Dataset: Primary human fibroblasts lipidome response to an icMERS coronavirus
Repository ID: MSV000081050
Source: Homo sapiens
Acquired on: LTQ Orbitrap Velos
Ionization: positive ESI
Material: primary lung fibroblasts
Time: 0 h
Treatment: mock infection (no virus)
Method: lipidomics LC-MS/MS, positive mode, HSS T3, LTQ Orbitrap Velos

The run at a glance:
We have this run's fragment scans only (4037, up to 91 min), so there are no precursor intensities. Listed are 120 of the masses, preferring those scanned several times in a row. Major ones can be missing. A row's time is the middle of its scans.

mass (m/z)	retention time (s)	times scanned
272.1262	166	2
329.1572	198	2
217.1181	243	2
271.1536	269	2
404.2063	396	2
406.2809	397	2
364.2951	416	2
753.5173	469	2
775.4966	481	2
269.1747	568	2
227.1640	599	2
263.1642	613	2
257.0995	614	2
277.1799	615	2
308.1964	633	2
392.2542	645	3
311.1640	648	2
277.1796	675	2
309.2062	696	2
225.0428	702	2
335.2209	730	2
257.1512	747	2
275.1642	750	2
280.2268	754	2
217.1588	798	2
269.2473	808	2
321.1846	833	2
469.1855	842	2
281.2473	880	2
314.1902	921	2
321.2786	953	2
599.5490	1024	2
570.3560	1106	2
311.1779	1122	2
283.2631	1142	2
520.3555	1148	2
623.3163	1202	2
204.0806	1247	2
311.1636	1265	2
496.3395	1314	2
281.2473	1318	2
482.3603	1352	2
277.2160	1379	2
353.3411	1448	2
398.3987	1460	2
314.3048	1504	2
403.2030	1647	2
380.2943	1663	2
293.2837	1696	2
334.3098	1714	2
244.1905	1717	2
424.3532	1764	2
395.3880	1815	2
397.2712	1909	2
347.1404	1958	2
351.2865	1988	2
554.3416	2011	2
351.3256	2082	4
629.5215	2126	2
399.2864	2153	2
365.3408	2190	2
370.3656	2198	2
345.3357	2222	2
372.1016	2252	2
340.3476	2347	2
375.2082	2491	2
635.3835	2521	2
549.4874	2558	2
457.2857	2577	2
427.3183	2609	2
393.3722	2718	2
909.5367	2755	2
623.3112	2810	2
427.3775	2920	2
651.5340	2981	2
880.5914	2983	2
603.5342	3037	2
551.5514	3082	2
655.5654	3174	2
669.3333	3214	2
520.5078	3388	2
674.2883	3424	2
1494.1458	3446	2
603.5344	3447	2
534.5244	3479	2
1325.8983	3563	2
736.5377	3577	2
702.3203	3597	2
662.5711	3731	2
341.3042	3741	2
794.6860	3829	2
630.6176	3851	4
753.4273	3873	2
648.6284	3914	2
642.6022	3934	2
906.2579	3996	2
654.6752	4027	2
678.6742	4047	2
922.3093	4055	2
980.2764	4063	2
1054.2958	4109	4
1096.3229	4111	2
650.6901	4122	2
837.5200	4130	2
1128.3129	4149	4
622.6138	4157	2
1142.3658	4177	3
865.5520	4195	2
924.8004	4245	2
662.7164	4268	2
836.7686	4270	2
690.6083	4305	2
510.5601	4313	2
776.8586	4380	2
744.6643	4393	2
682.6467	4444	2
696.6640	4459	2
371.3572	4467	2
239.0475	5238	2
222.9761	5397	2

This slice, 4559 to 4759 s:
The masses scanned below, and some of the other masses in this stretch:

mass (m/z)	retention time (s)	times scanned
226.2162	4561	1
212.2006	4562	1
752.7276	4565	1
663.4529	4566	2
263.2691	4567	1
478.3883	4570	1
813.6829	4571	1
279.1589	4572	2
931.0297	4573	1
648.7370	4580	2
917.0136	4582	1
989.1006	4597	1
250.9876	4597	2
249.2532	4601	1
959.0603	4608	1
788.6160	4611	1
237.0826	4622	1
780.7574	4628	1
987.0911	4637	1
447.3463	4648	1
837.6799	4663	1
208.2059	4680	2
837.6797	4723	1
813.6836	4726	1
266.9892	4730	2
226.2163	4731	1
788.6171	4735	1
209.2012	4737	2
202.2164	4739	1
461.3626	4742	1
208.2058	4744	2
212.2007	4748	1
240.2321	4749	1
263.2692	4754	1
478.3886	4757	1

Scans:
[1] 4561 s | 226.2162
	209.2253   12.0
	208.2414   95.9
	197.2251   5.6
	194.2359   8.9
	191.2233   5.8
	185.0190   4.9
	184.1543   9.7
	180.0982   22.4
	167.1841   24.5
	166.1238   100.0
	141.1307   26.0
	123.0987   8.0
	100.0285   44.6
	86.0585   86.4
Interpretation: The ion is C14H28NO+. A better scan would help confirm this. Much of the strong signal is not assigned to this ion.

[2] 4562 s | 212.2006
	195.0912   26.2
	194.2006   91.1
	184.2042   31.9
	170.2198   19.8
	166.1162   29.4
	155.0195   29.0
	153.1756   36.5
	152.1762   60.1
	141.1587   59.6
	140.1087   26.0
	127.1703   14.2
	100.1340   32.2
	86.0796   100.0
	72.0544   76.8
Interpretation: Ion formula probably C13H26NO+. Much of the strong signal is not assigned to this ion.

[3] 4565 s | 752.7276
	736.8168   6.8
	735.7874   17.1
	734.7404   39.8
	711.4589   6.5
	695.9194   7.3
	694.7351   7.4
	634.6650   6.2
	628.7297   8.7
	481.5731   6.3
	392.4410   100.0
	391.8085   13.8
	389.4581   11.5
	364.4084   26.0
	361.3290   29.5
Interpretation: Ion formula probably C51H94NO2+.

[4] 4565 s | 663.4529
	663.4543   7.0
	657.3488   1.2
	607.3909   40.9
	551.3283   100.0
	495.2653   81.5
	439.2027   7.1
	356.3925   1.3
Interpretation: Likely Tris(2,4-di-tert-butylphenyl)phosphate, CC(C)(C)c1ccc(OP(=O)(Oc2ccc(C(C)(C)C)cc2C(C)(C)C)Oc2ccc(C(C)(C)C)cc2C(C)(C)C)c(C(C)(C)C)c1 (C42H63O4P, [M+H]+). Class: Organic phosphoric acids and derivatives.
Structure candidates for C42H63O4P [M+H]+, most likely first:
Tris(2,4-di-tert-butylphenyl)phosphate, CC(C)(C)c1ccc(OP(=O)(Oc2ccc(C(C)(C)C)cc2C(C)(C)C)Oc2ccc(C(C)(C)C)cc2C(C)(C)C)c(C(C)(C)C)c1 80%
tris(3,5-ditert-butylphenyl) phosphate, CC(C)(C)c1cc(OP(=O)(Oc2cc(C(C)(C)C)cc(C(C)(C)C)c2)Oc2cc(C(C)(C)C)cc(C(C)(C)C)c2)cc(C(C)(C)C)c1 4%
other 16%
Peak assignments:
439.2027 = C26H32O4P+
495.2653 = C30H40O4P+
551.3283 = C34H48O4P+
607.3909 = C38H56O4P+
663.4543 = precursor

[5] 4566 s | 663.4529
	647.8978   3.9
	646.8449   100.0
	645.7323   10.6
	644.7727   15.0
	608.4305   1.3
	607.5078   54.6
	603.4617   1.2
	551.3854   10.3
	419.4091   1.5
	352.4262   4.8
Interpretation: The ion is C42H64O4P+. A better scan would help confirm this.

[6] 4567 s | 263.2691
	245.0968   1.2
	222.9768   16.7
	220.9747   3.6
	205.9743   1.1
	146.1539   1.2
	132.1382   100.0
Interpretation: Ion formula probably C14H35N2O2+.
Peak assignments:
132.1382 = C7H18NO+

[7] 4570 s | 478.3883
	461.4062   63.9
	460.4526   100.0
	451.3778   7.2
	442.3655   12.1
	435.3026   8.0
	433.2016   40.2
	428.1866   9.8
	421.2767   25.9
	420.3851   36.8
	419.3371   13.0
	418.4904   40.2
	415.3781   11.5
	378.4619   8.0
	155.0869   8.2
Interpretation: The ion is C29H52NO4+. A better scan would help confirm this. Much of the strong signal is not assigned to this ion.

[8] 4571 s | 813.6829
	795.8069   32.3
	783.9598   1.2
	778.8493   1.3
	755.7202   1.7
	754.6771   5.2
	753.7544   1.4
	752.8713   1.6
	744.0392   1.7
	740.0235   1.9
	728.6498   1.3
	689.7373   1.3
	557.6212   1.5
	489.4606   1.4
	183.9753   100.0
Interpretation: The ion is C47H94N2O6P+. A better scan would help confirm this.

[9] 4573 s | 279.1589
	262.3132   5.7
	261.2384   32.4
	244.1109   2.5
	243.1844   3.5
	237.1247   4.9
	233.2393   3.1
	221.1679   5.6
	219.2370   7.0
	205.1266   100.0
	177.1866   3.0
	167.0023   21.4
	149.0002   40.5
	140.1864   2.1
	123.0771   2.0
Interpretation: The ion is C16H23O4+. A better scan would help confirm this. Much of the strong signal is not assigned to this ion.

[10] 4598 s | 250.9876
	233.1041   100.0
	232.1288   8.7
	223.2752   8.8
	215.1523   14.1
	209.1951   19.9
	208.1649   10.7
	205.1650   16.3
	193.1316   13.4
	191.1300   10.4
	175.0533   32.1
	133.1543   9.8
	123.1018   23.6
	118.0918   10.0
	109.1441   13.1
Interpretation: Reads as inorganic or metal-containing ion. A better scan would help confirm this.

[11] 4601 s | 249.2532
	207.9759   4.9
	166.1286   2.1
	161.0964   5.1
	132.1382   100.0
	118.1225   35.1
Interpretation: Small ions: 132.1382 C7H18NO+, 118.1225 C6H16NO+. Formula: undetermined. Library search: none.

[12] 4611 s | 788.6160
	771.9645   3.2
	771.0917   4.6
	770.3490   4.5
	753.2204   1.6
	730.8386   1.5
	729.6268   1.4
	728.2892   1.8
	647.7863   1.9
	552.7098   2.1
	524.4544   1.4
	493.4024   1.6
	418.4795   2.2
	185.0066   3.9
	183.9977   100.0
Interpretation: Ion formula probably C44H87NO8P+. Much of the strong signal is not assigned to this ion.

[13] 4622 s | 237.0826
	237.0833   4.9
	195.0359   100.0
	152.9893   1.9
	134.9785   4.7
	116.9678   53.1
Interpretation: Reads as inorganic or metal-containing ion.

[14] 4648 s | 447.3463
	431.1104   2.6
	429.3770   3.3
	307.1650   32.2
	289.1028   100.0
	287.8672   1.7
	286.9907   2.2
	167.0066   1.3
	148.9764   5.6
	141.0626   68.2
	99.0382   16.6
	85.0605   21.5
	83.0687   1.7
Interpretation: Ion formula probably C28H47O4+. Much of the strong signal is not assigned to this ion.

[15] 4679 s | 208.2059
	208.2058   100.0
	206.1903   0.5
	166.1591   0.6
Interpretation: The ion is C14H26N+.
Peak assignments:
166.1591 = C11H20N+
208.2058 = precursor

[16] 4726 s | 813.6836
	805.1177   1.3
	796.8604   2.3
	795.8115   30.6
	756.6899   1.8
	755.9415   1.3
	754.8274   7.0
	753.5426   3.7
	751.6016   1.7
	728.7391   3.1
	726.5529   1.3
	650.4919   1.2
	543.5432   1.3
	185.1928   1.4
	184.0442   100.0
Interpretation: A weak lead: SM 42:2;O2, C47H93N2O6P, [M+H]+. A better scan would help confirm this.

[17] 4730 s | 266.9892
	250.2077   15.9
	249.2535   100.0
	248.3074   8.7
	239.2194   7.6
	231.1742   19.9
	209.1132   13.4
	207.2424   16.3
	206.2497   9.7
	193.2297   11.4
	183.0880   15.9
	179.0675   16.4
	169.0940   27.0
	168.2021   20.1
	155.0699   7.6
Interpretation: Reads as inorganic or metal-containing ion. A better scan would help confirm this.

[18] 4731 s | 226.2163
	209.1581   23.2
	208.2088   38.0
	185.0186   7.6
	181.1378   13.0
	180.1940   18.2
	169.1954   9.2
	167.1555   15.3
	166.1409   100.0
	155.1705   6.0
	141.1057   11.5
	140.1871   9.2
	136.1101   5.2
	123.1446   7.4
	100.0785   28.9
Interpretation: Ion formula probably C14H28NO+. Much of the strong signal is not assigned to this ion.

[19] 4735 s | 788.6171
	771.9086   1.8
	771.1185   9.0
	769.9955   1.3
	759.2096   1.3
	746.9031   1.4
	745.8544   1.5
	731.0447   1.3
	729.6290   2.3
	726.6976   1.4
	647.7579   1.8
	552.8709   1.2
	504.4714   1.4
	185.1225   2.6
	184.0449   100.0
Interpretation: Ion formula probably C44H87NO8P+. A better scan would help confirm this.

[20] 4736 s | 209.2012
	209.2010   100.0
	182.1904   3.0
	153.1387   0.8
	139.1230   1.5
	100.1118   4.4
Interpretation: Ion C13H25N2+, likely [M+H]+ of C13H24N2; structure open.
Peak assignments:
100.1118 = C6H14N+
139.1230 = C8H15N2+
153.1387 = C9H17N2+
182.1904 = C12H24N+
209.2010 = precursor

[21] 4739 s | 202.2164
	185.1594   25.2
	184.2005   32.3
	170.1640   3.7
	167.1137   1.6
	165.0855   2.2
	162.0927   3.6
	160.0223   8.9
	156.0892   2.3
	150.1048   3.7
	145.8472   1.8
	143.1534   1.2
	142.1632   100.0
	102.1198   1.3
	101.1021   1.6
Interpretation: Ion formula probably C12H28NO+. A better scan would help confirm this. Much of the strong signal is not assigned to this ion.

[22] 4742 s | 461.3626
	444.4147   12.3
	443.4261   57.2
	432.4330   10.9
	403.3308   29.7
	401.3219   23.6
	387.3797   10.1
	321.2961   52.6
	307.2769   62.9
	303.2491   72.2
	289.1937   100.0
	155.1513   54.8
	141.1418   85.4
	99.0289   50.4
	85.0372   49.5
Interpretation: The ion is C29H49O4+. A better scan would help confirm this. Much of the strong signal is not assigned to this ion.

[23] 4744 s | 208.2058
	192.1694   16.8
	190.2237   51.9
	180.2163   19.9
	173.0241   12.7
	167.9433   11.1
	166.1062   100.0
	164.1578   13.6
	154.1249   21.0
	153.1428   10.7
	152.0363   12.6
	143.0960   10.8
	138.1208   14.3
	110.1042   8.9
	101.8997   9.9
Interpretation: Ion formula probably C14H26N+. Much of the strong signal is not assigned to this ion.

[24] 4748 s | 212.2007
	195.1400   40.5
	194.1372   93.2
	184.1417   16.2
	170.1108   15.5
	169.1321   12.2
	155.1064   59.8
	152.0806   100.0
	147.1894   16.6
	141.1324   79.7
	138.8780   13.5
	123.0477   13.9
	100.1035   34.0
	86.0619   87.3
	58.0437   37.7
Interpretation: Ion formula probably C13H26NO+. Much of the strong signal is not assigned to this ion.

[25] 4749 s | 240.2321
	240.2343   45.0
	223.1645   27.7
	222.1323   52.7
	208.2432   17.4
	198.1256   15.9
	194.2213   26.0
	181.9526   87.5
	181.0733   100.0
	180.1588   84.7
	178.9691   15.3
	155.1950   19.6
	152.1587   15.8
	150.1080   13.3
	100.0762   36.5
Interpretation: Small ions: 100.0762 C5H10NO+. Formula: undetermined. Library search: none.

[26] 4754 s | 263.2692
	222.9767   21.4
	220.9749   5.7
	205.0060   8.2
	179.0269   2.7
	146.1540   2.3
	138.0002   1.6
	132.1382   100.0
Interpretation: Ion formula probably C14H35N2O2+.
Peak assignments:
132.1382 = C7H18NO+

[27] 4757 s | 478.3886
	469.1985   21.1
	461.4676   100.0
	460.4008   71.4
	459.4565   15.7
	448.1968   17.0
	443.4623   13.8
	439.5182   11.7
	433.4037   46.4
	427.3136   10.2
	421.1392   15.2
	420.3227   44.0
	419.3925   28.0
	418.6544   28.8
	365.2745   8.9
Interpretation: Ion formula probably C29H52NO4+. A better scan would help confirm this. Much of the strong signal is not assigned to this ion.

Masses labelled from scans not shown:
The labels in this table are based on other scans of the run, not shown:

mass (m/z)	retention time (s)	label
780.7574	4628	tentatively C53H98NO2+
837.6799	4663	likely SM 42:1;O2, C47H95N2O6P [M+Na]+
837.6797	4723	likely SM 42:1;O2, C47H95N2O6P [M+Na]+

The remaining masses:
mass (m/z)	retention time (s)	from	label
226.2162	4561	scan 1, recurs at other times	probably C14H28NO+ (the spectrum may be mixed) (perhaps background, or a peak's tail)
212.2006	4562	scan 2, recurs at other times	tentatively C13H26NO+ (the spectrum may be mixed) (perhaps background, or a peak's tail)
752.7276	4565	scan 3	tentatively C51H94NO2+
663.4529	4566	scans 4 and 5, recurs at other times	likely Tris(2,4-di-tert-butylphenyl)phosphate, C42H63O4P [M+H]+, usually a lab contaminant (perhaps background, or a peak's tail)
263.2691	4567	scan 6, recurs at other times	tentatively C14H35N2O2+ (perhaps background, or a peak's tail)
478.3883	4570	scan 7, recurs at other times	probably C29H52NO4+ (the spectrum may be mixed) (perhaps background, or a peak's tail)
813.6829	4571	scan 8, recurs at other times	probably C47H94N2O6P+ (perhaps background, or a peak's tail)
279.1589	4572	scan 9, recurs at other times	probably C16H23O4+ (the spectrum may be mixed) (perhaps background, or a peak's tail)
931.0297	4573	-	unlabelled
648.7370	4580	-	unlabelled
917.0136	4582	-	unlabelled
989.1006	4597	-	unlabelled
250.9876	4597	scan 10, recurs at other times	probably an inorganic or metal-containing ion (perhaps background, or a peak's tail)
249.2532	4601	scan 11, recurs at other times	unlabelled (perhaps background, or a peak's tail)
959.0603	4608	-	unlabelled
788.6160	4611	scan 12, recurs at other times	tentatively C44H87NO8P+ (the spectrum may be mixed) (perhaps background, or a peak's tail)
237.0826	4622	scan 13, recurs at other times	probably an inorganic or metal-containing ion (perhaps background, or a peak's tail)
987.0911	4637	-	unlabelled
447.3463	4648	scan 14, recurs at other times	tentatively C28H47O4+ (the spectrum may be mixed) (perhaps background, or a peak's tail)
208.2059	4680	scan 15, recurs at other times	C14H26N+ (perhaps background, or a peak's tail)
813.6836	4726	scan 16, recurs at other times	tentatively SM 42:2;O2, C47H93N2O6P [M+H]+ (perhaps background, or a peak's tail)
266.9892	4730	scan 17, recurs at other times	probably an inorganic or metal-containing ion (perhaps background, or a peak's tail)
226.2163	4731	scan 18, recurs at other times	tentatively C14H28NO+ (the spectrum may be mixed) (perhaps background, or a peak's tail)
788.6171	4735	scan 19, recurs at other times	tentatively C44H87NO8P+ (perhaps background, or a peak's tail)
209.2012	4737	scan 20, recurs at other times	probably C13H24N2 [M+H]+ (perhaps background, or a peak's tail)
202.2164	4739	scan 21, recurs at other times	tentatively C12H28NO+ (the spectrum may be mixed) (perhaps background, or a peak's tail)
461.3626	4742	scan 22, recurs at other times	probably C29H49O4+ (the spectrum may be mixed) (perhaps background, or a peak's tail)
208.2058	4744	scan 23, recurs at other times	tentatively C14H26N+ (the spectrum may be mixed) (perhaps background, or a peak's tail)
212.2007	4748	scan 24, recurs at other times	tentatively C13H26NO+ (the spectrum may be mixed) (perhaps background, or a peak's tail)
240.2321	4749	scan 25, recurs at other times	unlabelled (perhaps background, or a peak's tail)
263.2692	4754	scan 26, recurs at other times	tentatively C14H35N2O2+ (perhaps background, or a peak's tail)
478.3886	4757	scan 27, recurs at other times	tentatively C29H52NO4+ (the spectrum may be mixed) (perhaps background, or a peak's tail)